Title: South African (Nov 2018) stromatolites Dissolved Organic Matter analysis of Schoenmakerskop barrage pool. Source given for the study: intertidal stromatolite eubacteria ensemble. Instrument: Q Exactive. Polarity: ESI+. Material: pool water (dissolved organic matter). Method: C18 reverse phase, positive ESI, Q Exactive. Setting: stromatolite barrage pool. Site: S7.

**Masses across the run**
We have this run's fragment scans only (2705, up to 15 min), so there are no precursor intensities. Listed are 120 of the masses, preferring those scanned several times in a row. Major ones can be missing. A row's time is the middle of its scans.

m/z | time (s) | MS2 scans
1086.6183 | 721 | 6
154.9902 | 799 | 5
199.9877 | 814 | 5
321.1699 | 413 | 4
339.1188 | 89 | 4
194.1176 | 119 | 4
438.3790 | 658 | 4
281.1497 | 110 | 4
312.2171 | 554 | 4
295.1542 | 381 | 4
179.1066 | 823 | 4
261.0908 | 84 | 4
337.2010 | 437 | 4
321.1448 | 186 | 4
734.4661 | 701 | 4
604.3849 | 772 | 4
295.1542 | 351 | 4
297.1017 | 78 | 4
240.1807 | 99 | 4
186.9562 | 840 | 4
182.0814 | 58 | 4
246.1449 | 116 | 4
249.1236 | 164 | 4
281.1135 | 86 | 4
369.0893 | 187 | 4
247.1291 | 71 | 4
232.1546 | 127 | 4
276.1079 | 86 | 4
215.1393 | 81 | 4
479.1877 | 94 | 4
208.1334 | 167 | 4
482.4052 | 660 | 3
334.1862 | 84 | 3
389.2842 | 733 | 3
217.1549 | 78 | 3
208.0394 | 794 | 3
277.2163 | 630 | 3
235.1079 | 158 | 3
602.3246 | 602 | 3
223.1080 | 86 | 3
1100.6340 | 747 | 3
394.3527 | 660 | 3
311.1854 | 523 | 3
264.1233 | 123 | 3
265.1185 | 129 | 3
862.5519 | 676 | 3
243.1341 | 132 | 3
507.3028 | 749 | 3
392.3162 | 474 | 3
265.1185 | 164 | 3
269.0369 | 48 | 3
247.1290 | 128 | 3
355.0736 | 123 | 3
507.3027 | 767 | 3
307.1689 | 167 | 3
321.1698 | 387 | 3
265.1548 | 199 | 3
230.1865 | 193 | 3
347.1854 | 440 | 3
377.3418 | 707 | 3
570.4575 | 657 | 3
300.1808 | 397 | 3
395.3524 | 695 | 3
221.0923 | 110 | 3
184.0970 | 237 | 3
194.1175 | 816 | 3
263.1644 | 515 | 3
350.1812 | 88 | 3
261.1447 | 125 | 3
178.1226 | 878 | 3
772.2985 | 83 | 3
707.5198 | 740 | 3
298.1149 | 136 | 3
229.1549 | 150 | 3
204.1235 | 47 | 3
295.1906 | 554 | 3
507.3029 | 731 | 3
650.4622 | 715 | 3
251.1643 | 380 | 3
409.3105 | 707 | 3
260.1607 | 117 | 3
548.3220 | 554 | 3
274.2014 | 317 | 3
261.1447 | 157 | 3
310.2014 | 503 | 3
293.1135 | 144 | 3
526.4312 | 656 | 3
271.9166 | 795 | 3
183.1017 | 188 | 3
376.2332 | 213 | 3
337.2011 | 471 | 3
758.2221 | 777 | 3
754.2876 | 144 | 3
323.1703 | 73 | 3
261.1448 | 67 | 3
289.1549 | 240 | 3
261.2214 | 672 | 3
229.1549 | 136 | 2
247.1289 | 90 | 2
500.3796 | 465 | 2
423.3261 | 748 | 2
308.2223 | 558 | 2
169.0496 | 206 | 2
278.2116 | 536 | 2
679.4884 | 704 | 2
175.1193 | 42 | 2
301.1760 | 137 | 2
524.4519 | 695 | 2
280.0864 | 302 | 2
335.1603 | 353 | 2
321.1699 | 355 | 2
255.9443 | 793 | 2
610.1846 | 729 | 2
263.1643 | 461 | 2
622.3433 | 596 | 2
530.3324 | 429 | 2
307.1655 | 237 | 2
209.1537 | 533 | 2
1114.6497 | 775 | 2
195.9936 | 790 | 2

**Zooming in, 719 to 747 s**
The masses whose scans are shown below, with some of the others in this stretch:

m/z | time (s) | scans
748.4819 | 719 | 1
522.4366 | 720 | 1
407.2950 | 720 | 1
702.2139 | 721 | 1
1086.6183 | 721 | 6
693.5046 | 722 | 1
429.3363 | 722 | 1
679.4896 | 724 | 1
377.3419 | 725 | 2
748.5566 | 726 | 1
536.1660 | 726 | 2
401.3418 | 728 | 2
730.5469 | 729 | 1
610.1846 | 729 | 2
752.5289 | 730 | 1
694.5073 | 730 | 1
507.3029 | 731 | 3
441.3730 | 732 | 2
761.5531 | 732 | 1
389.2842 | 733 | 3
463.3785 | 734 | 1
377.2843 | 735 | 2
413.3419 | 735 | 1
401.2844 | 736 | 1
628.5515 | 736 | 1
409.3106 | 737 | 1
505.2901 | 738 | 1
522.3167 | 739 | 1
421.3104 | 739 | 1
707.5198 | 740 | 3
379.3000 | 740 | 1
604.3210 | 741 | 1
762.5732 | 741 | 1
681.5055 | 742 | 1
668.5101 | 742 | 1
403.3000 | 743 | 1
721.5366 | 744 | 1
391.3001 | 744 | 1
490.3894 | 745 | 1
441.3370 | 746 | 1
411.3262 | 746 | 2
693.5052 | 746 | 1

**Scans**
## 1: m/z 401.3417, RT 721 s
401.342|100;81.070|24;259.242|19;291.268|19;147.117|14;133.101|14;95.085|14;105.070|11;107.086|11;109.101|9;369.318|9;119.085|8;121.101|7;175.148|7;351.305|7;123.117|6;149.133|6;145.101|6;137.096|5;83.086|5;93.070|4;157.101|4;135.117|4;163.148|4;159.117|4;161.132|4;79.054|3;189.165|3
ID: Ion formula C27H45O2+; adduct and structure open. Confidence 1.00.
Peak assignments:
  401.342 = C27H45O2+ (precursor)
  351.305 = C26H39+
  291.268 = C20H35O+ (loss of C7H10O)
  259.242 = C19H31+ (loss of C8H14O2)
  175.148 = C13H19+
  163.148 = C12H19+
  161.132 = C12H17+
  159.117 = C12H15+
  157.101 = C12H13+
  149.133 = C11H17+
  147.117 = C11H15+
  137.096 = C9H13O+
  135.117 = C10H15+
  123.117 = C9H15+
  119.085 = C9H11+
  109.101 = C8H13+
  107.086 = C8H11+
  105.070 = C8H9+
  95.085 = C7H11+
  93.070 = C7H9+
  83.086 = C6H11+
  81.070 = C6H9+
  79.054 = C6H7+

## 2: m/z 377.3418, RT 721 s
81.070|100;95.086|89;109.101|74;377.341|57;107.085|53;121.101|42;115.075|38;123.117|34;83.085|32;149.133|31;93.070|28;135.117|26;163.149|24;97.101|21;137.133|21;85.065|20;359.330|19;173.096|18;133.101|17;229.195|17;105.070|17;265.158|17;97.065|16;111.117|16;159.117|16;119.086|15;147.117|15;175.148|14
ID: Ion formula C25H45O2+; adduct and structure open. Confidence 0.99.
Peak assignments:
  377.341 = C25H45O2+ (precursor)
  359.330 = C25H43O+ (loss of H2O)
  175.148 = C13H19+
  163.149 = C12H19+
  159.117 = C12H15+
  149.133 = C11H17+
  147.117 = C11H15+
  137.133 = C10H17+
  135.117 = C10H15+
  123.117 = C9H15+
  119.086 = C9H11+
  115.075 = C6H11O2+
  111.117 = C8H15+
  109.101 = C8H13+
  107.085 = C8H11+
  105.070 = C8H9+
  97.101 = C7H13+
  97.065 = C6H9O+
  95.086 = C7H11+
  93.070 = C7H9+
  85.065 = C5H9O+
  83.085 = C6H11+
  81.070 = C6H9+

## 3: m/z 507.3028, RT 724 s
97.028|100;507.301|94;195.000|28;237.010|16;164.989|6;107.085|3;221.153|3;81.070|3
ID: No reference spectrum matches. Tentative formulas, best first: C22H43N4O9+ 0.19. Fragments with one fitting formula: 97.028 C5H5O2+.

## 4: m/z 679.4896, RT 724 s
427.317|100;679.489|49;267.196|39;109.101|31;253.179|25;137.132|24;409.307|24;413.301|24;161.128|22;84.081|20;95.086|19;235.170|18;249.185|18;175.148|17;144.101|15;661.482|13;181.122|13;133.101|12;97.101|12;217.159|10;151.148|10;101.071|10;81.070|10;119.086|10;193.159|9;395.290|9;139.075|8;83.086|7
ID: Ion formula probably C38H67N2O8+. Confidence 0.60.
Peak assignments:
  679.489 = C38H67N2O8+ (precursor)
  427.317 = C23H43N2O5+
  413.301 = C22H41N2O5+
  409.307 = C23H41N2O4+
  395.290 = C22H39N2O4+
  267.196 = C16H27O3+
  253.179 = C15H25O3+
  249.185 = C16H25O2+
  235.170 = C15H23O2+
  217.159 = C15H21O+
  193.159 = C13H21O+
  181.122 = C11H17O2+
  175.148 = C13H19+
  161.128 = C7H17N2O2+
  151.148 = C11H19+
  144.101 = C7H14NO2+
  139.075 = C8H11O2+
  137.132 = C10H17+
  119.086 = C9H11+
  109.101 = C8H13+
  101.071 = C4H9N2O+
  97.101 = C7H13+
  95.086 = C7H11+
  84.081 = C5H10N+
  83.086 = C6H11+
  81.070 = C6H9+

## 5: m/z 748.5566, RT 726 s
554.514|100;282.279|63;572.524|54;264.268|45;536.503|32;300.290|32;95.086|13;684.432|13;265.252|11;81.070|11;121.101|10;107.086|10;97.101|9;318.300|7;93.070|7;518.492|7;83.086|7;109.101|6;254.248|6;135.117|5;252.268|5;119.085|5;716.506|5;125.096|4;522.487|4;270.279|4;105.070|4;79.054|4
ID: Ion C40H78NO11+, likely [M+H]+ of C40H77NO11; structure open. Confidence 0.95. Class: Sphingolipids.
Structure candidates for C40H77NO11 [M+H]+, most likely first:
  CCCCCCCCCCCCCCC(O)C(=O)NC(COC1OC(C(=O)O)C(O)C(O)C1O)C(O)C(O)CCCCCCCCCCCCCC (in silico) (15%)
  CCCCCCCCCCCCCCC(O)C(=O)NC(COC1OC(C(=O)O)C(O)C(O)C1O)C(O)C(O)CCCCCCCCCCCC(C)C (in silico) (4%)
  not listed (81%)
Peak assignments:
  572.524 = C34H70NO5+ (loss of C6H8O6)
  554.514 = C34H68NO4+ (loss of C6H10O7)
  536.503 = C34H66NO3+
  522.487 = C33H64NO3+
  518.492 = C34H64NO2+
  318.300 = C18H40NO3+
  300.290 = C18H38NO2+
  282.279 = C18H36NO+
  265.252 = C18H33O+
  264.268 = C18H34N+
  254.248 = C16H32NO+
  252.268 = C17H34N+
  135.117 = C10H15+
  125.096 = C8H13O+
  119.085 = C9H11+
  109.101 = C8H13+
  107.086 = C8H11+
  97.101 = C7H13+
  95.086 = C7H11+
  93.070 = C7H9+
  83.086 = C6H11+
  81.070 = C6H9+

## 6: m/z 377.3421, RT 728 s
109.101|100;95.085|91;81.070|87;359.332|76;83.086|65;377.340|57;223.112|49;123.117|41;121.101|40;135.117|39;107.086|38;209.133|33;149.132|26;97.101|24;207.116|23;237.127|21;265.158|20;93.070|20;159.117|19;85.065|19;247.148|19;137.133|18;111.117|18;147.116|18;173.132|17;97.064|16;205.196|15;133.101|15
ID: Probably FA 25:3, C25H44O2, as [M+H]+. Confidence 0.73.
Peak assignments:
  377.340 = C25H45O2+ (precursor)
  359.332 = C25H43O+ (loss of H2O)
  205.196 = C15H25+ (loss of C10H20O2)
  173.132 = C13H17+
  159.117 = C12H15+
  149.132 = C11H17+
  147.116 = C11H15+
  137.133 = C10H17+
  135.117 = C10H15+
  123.117 = C9H15+
  111.117 = C8H15+
  109.101 = C8H13+
  107.086 = C8H11+
  97.101 = C7H13+
  97.064 = C6H9O+
  95.085 = C7H11+
  93.070 = C7H9+
  85.065 = C5H9O+
  83.086 = C6H11+
  81.070 = C6H9+

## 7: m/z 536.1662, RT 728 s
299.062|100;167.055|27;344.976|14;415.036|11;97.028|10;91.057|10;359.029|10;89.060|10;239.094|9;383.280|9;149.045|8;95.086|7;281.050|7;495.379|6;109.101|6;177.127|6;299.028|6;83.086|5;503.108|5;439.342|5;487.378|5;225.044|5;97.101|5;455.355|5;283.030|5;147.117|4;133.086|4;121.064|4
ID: Reads as siloxane background ion. This scan alone may not settle the call. Confidence 0.93.

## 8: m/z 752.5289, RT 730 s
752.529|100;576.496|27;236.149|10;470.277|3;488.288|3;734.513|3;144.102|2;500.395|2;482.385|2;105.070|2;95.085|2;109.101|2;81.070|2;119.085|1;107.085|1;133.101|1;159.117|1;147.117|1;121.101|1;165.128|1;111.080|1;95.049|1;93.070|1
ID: Tentatively CCCCCCC=CCCCCCCCCCC(O)C(COC1OC(C(=O)O)C(O)C(O)C1O)NC(=O)C(O)CCCCCCCCCCCC or a related isomer (C40H75NO10, [M+Na]+). Confidence 0.52. Class: Sphingolipids. Another ion of the same compound would help confirm this.
Peak assignments:
  752.529 = C40H75NNaO10+ (precursor)
  576.496 = C34H67NNaO4+ (loss of C6H8O6)
  500.395 = C28H54NO6+
  482.385 = C28H52NO5+
  236.149 = C10H22NO5+
  159.117 = C12H15+
  144.102 = C7H14NO2+
  119.085 = C9H11+
  109.101 = C8H13+
  107.085 = C8H11+
  105.070 = C8H9+
  95.085 = C7H11+
  81.070 = C6H9+

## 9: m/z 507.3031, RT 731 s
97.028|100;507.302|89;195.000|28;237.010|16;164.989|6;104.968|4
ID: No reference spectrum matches. Tentative formulas, best first: C22H43N4O9+ 0.38. Fragments with one fitting formula: 97.028 C5H5O2+.

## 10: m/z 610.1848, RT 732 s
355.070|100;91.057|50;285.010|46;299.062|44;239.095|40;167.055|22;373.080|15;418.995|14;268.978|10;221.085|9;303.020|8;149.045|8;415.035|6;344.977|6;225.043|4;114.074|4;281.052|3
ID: Reads as siloxane background ion. Confidence 0.95.

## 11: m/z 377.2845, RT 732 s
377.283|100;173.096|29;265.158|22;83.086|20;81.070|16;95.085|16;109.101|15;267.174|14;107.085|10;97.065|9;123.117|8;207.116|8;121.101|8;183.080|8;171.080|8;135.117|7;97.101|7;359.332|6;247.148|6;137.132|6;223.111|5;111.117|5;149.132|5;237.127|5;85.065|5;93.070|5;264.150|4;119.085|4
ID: Ion formula probably C27H37O+. Confidence 0.80.
Peak assignments:
  377.283 = C27H37O+ (precursor)
  267.174 = C19H23O+ (loss of C8H14)
  265.158 = C19H21O+ (loss of C8H16)
  264.150 = C19H20O+•
  247.148 = C19H19+ (loss of C8H18O)
  237.127 = C17H17O+ (loss of C10H20)
  223.111 = C16H15O+ (loss of C11H22)
  207.116 = C16H15+ (loss of C11H22O)
  183.080 = C13H11O+ (loss of C14H26)
  173.096 = C12H13O+
  171.080 = C12H11O+
  149.132 = C11H17+
  137.132 = C10H17+
  135.117 = C10H15+
  123.117 = C9H15+
  119.085 = C9H11+
  111.117 = C8H15+
  109.101 = C8H13+
  107.085 = C8H11+
  97.101 = C7H13+
  97.065 = C6H9O+
  95.085 = C7H11+
  93.070 = C7H9+
  85.065 = C5H9O+
  83.086 = C6H11+
  81.070 = C6H9+

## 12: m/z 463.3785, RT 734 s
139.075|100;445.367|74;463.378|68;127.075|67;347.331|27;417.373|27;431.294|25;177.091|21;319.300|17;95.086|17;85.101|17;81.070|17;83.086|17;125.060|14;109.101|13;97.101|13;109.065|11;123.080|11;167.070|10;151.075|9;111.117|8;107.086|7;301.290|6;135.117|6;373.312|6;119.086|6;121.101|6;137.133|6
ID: Ion formula C29H51O4+; adduct and structure open. Confidence 0.99.
Peak assignments:
  463.378 = C29H51O4+ (precursor)
  445.367 = C29H49O3+ (loss of H2O)
  417.373 = C28H49O2+ (loss of CH2O2)
  347.331 = C24H43O+ (loss of C5H8O3)
  319.300 = C22H39O+ (loss of C7H12O3)
  177.091 = C11H13O2+
  167.070 = C9H11O3+
  151.075 = C9H11O2+
  139.075 = C8H11O2+
  137.133 = C10H17+
  135.117 = C10H15+
  127.075 = C7H11O2+
  125.060 = C7H9O2+
  119.086 = C9H11+
  111.117 = C8H15+
  109.101 = C8H13+
  109.065 = C7H9O+
  107.086 = C8H11+
  97.101 = C7H13+
  95.086 = C7H11+
  85.101 = C6H13+
  83.086 = C6H11+
  81.070 = C6H9+

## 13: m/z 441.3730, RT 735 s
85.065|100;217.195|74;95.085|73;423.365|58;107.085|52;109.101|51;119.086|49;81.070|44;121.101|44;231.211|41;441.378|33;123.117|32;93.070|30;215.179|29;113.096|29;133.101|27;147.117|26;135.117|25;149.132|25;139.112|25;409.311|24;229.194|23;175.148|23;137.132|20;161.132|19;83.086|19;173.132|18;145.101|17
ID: Ion formula C30H49O2+; adduct and structure open. Confidence 1.00. Class: Prenol lipids.
Peak assignments:
  441.378 = C30H49O2+ (precursor)
  231.211 = C17H27+
  229.194 = C17H25+
  217.195 = C16H25+
  215.179 = C16H23+
  175.148 = C13H19+
  173.132 = C13H17+
  161.132 = C12H17+
  149.132 = C11H17+
  147.117 = C11H15+
  139.112 = C9H15O+
  137.132 = C10H17+
  135.117 = C10H15+
  123.117 = C9H15+
  119.086 = C9H11+
  113.096 = C7H13O+
  109.101 = C8H13+
  107.085 = C8H11+
  95.085 = C7H11+
  93.070 = C7H9+
  85.065 = C5H9O+
  83.086 = C6H11+
  81.070 = C6H9+

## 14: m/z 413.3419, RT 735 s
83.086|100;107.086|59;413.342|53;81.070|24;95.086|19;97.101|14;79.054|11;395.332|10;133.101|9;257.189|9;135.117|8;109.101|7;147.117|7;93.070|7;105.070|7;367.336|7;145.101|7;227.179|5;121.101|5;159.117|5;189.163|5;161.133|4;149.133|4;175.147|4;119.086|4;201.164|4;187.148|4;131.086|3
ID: Ion formula C28H45O2+; adduct and structure open. Confidence 1.00.
Peak assignments:
  413.342 = C28H45O2+ (precursor)
  395.332 = C28H43O+ (loss of H2O)
  367.336 = C27H43+ (loss of CH2O2)
  257.189 = C18H25O+ (loss of C10H20O)
  227.179 = C17H23+ (loss of C11H22O2)
  189.163 = C14H21+
  175.147 = C13H19+
  161.133 = C12H17+
  159.117 = C12H15+
  149.133 = C11H17+
  147.117 = C11H15+
  135.117 = C10H15+
  109.101 = C8H13+
  107.086 = C8H11+
  105.070 = C8H9+
  97.101 = C7H13+
  95.086 = C7H11+
  93.070 = C7H9+
  83.086 = C6H11+
  81.070 = C6H9+
  79.054 = C6H7+

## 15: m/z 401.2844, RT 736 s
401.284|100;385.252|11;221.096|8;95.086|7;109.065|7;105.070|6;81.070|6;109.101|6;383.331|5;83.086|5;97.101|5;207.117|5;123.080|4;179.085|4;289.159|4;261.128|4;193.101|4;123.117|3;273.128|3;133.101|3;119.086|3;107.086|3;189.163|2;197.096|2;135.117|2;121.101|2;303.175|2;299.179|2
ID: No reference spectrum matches. Tentative formulas, best first: C29H37O+ 0.86. Under C29H37O+: fragment formulas: 385.252 C28H33O+, 303.175 C22H23O+, 299.179 C23H23+, 289.159 C21H21O+, 273.128 C20H17O+, 261.128 C19H17O+, 221.096 C16H13O+, 207.117 C16H15+, 197.096 C14H13O+, 193.101 C15H13+, 189.163 C14H21+, 179.085 C14H11+, 135.117 C10H15+, 123.117 C9H15+, 119.086 C9H11+, 109.101 C8H13+, 109.065 C7H9O+, 107.086 C8H11+, 105.070 C8H9+, 97.101 C7H13+, 95.086 C7H11+, 83.086 C6H11+, 81.070 C6H9+.

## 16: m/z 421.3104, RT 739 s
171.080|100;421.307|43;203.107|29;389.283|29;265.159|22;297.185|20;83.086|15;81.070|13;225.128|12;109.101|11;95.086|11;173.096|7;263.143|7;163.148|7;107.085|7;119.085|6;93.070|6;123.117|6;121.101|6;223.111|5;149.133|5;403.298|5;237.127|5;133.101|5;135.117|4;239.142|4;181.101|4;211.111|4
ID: Ion formula probably C29H41O2+. Confidence 0.77.
Peak assignments:
  421.307 = C29H41O2+ (precursor)
  403.298 = C29H39O+ (loss of H2O)
  389.283 = C28H37O+ (loss of CH4O)
  297.185 = C20H25O2+ (loss of C9H16)
  265.159 = C19H21O+ (loss of C10H20O)
  263.143 = C19H19O+ (loss of C10H22O)
  237.127 = C17H17O+ (loss of C12H24O)
  225.128 = C16H17O+ (loss of C13H24O)
  223.111 = C16H15O+ (loss of C13H26O)
  203.107 = C13H15O2+
  181.101 = C14H13+
  173.096 = C12H13O+
  171.080 = C12H11O+
  163.148 = C12H19+
  149.133 = C11H17+
  135.117 = C10H15+
  123.117 = C9H15+
  119.085 = C9H11+
  109.101 = C8H13+
  107.085 = C8H11+
  95.086 = C7H11+
  93.070 = C7H9+
  83.086 = C6H11+
  81.070 = C6H9+

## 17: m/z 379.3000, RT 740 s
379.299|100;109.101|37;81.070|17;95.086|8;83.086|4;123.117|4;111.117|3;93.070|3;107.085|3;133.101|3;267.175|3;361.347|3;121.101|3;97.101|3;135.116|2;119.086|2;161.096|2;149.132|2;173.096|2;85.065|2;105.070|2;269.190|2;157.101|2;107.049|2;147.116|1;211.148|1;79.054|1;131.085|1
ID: Ion formula C27H39O+; adduct and structure open. Confidence 0.95.
Peak assignments:
  379.299 = C27H39O+ (precursor)
  269.190 = C19H25O+ (loss of C8H14)
  267.175 = C19H23O+ (loss of C8H16)
  173.096 = C12H13O+
  161.096 = C11H13O+
  157.101 = C12H13+
  149.132 = C11H17+
  135.116 = C10H15+
  123.117 = C9H15+
  119.086 = C9H11+
  111.117 = C8H15+
  109.101 = C8H13+
  107.085 = C8H11+
  107.049 = C7H7O+
  105.070 = C8H9+
  97.101 = C7H13+
  95.086 = C7H11+
  93.070 = C7H9+
  85.065 = C5H9O+
  83.086 = C6H11+
  81.070 = C6H9+

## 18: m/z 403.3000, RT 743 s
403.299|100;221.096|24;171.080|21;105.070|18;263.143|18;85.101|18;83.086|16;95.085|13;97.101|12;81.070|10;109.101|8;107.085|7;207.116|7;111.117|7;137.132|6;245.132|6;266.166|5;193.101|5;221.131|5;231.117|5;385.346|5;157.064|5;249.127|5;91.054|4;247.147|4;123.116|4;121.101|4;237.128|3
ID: Ion formula probably C29H39O+. Confidence 0.56.
Peak assignments:
  403.299 = C29H39O+ (precursor)
  266.166 = C19H22O+•
  263.143 = C19H19O+ (loss of C10H20)
  249.127 = C18H17O+ (loss of C11H22)
  247.147 = C19H19+ (loss of C10H20O)
  245.132 = C19H17+ (loss of C10H22O)
  237.128 = C17H17O+ (loss of C12H22)
  231.117 = C18H15+ (loss of C11H24O)
  221.131 = C17H17+ (loss of C12H22O)
  221.096 = C16H13O+ (loss of C13H26)
  207.116 = C16H15+ (loss of C13H24O)
  193.101 = C15H13+
  171.080 = C12H11O+
  157.064 = C11H9O+
  137.132 = C10H17+
  123.116 = C9H15+
  111.117 = C8H15+
  109.101 = C8H13+
  107.085 = C8H11+
  105.070 = C8H9+
  97.101 = C7H13+
  95.085 = C7H11+
  91.054 = C7H7+
  85.101 = C6H13+
  83.086 = C6H11+
  81.070 = C6H9+

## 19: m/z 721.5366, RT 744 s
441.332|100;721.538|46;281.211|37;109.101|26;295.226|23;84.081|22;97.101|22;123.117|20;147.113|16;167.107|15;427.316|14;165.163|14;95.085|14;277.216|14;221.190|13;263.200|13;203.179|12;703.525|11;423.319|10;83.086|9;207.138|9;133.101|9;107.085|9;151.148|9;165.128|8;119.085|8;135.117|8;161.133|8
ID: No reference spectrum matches. Tentative formulas, best first: C41H73N2O8+ 0.86. The first would be C41H72N2O8 as [M+H]+. Under C41H73N2O8+: fragment formulas: 703.525 C41H71N2O7+, 441.332 C24H45N2O5+, 427.316 C23H43N2O5+, 295.226 C18H31O3+, 281.211 C17H29O3+, 277.216 C18H29O2+, 263.200 C17H27O2+, 221.190 C15H25O+, 207.138 C13H19O2+, 203.179 C15H23+, 167.107 C10H15O2+, 165.163 C12H21+, 165.128 C11H17O+, 161.133 C12H17+, 151.148 C11H19+, 147.113 C6H15N2O2+, 135.117 C10H15+, 123.117 C9H15+, 119.085 C9H11+, 109.101 C8H13+, 107.085 C8H11+, 97.101 C7H13+, 95.085 C7H11+, 84.081 C5H10N+, 83.086 C6H11+. Precursor loses H2O to 703.525.

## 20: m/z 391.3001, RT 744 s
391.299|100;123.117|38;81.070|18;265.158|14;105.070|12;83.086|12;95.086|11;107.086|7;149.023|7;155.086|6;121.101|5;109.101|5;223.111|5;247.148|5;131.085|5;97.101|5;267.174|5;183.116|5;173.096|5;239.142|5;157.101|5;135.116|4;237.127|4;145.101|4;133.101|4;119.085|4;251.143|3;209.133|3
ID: Ion formula probably C28H39O+. This scan alone may not settle the call. Confidence 0.80.
Peak assignments:
  391.299 = C28H39O+ (precursor)
  267.174 = C19H23O+ (loss of C9H16)
  265.158 = C19H21O+ (loss of C9H18)
  251.143 = C18H19O+ (loss of C10H20)
  247.148 = C19H19+ (loss of C9H20O)
  239.142 = C17H19O+ (loss of C11H20)
  237.127 = C17H17O+ (loss of C11H22)
  223.111 = C16H15O+ (loss of C12H24)
  209.133 = C16H17+ (loss of C12H22O)
  183.116 = C14H15+
  173.096 = C12H13O+
  157.101 = C12H13+
  155.086 = C12H11+
  135.116 = C10H15+
  131.085 = C10H11+
  123.117 = C9H15+
  119.085 = C9H11+
  109.101 = C8H13+
  107.086 = C8H11+
  105.070 = C8H9+
  97.101 = C7H13+
  95.086 = C7H11+
  83.086 = C6H11+
  81.070 = C6H9+

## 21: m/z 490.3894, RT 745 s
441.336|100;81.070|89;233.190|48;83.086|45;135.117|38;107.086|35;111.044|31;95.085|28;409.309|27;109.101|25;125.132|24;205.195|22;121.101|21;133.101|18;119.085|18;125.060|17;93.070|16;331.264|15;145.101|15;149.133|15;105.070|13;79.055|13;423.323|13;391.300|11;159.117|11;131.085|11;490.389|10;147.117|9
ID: Ion C30H52NO4+, likely [M+NH4]+ of C30H48O4; structure open. Confidence 0.96.
Peak assignments:
  490.389 = C30H52NO4+ (precursor)
  441.336 = C29H45O3+
  409.309 = C28H41O2+
  391.300 = C28H39O+
  331.264 = C22H35O2+ (loss of C8H17NO2)
  233.190 = C16H25O+
  205.195 = C15H25+
  159.117 = C12H15+
  149.133 = C11H17+
  147.117 = C11H15+
  135.117 = C10H15+
  131.085 = C10H11+
  125.132 = C9H17+
  125.060 = C7H9O2+
  119.085 = C9H11+
  111.044 = C6H7O2+
  109.101 = C8H13+
  107.086 = C8H11+
  105.070 = C8H9+
  95.085 = C7H11+
  93.070 = C7H9+
  83.086 = C6H11+
  81.070 = C6H9+
  79.055 = C6H7+

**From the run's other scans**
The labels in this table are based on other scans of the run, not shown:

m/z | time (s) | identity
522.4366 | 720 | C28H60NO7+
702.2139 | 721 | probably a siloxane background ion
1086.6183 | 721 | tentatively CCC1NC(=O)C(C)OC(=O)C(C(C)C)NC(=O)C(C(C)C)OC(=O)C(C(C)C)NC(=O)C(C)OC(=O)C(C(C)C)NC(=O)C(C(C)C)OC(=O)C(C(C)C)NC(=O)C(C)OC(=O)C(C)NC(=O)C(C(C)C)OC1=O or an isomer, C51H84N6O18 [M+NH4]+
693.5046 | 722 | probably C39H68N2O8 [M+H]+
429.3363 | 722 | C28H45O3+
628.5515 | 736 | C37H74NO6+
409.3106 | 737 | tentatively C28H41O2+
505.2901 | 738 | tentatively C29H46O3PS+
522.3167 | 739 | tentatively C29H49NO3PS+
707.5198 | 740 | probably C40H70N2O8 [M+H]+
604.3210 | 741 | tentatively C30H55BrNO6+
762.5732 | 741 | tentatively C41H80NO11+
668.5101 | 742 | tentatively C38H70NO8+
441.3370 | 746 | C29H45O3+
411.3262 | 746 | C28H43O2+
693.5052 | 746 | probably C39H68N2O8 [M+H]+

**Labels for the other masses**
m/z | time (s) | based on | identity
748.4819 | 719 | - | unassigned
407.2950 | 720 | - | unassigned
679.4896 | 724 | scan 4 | tentatively C38H67N2O8+
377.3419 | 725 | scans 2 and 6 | likely FA 25:3, C25H44O2 [M+H]+
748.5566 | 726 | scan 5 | probably C40H77NO11 [M+H]+
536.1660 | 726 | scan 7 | probably a siloxane background ion
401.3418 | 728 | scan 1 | C27H45O2+
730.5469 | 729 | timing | probably [M+H]+ of the molecule that gives 752.5289 (C40H75NO10)
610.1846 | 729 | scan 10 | probably a siloxane background ion
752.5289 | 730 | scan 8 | tentatively CCCCCCC=CCCCCCCCCCC(O)C(COC1OC(C(=O)O)C(O)C(O)C1O)NC(=O)C(O)CCCCCCCCCCCC or an isomer, C40H75NO10 [M+Na]+
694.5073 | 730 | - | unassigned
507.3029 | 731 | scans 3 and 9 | unassigned
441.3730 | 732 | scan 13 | C30H49O2+
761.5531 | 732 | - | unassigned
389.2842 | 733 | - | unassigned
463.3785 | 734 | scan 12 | C29H51O4+
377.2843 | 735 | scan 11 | tentatively C27H37O+
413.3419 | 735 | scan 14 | C28H45O2+
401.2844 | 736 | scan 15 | unassigned
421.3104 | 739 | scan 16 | tentatively C29H41O2+
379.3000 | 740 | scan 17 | C27H39O+
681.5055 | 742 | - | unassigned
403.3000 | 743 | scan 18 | tentatively C29H39O+
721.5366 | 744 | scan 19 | unassigned
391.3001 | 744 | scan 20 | tentatively C28H39O+
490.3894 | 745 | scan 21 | probably C30H48O4 [M+NH4]+

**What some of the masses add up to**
- At 730 s, 2 masses probably come from one molecule, tentatively CCCCCCC=CCCCCCCCCCC(O)C(COC1OC(C(=O)O)C(O)C(O)C1O)NC(=O)C(O)CCCCCCCCCCCC or an isomer (C40H75NO10): 752.5289 [M+Na]+ and 730.5469 [M+H]+.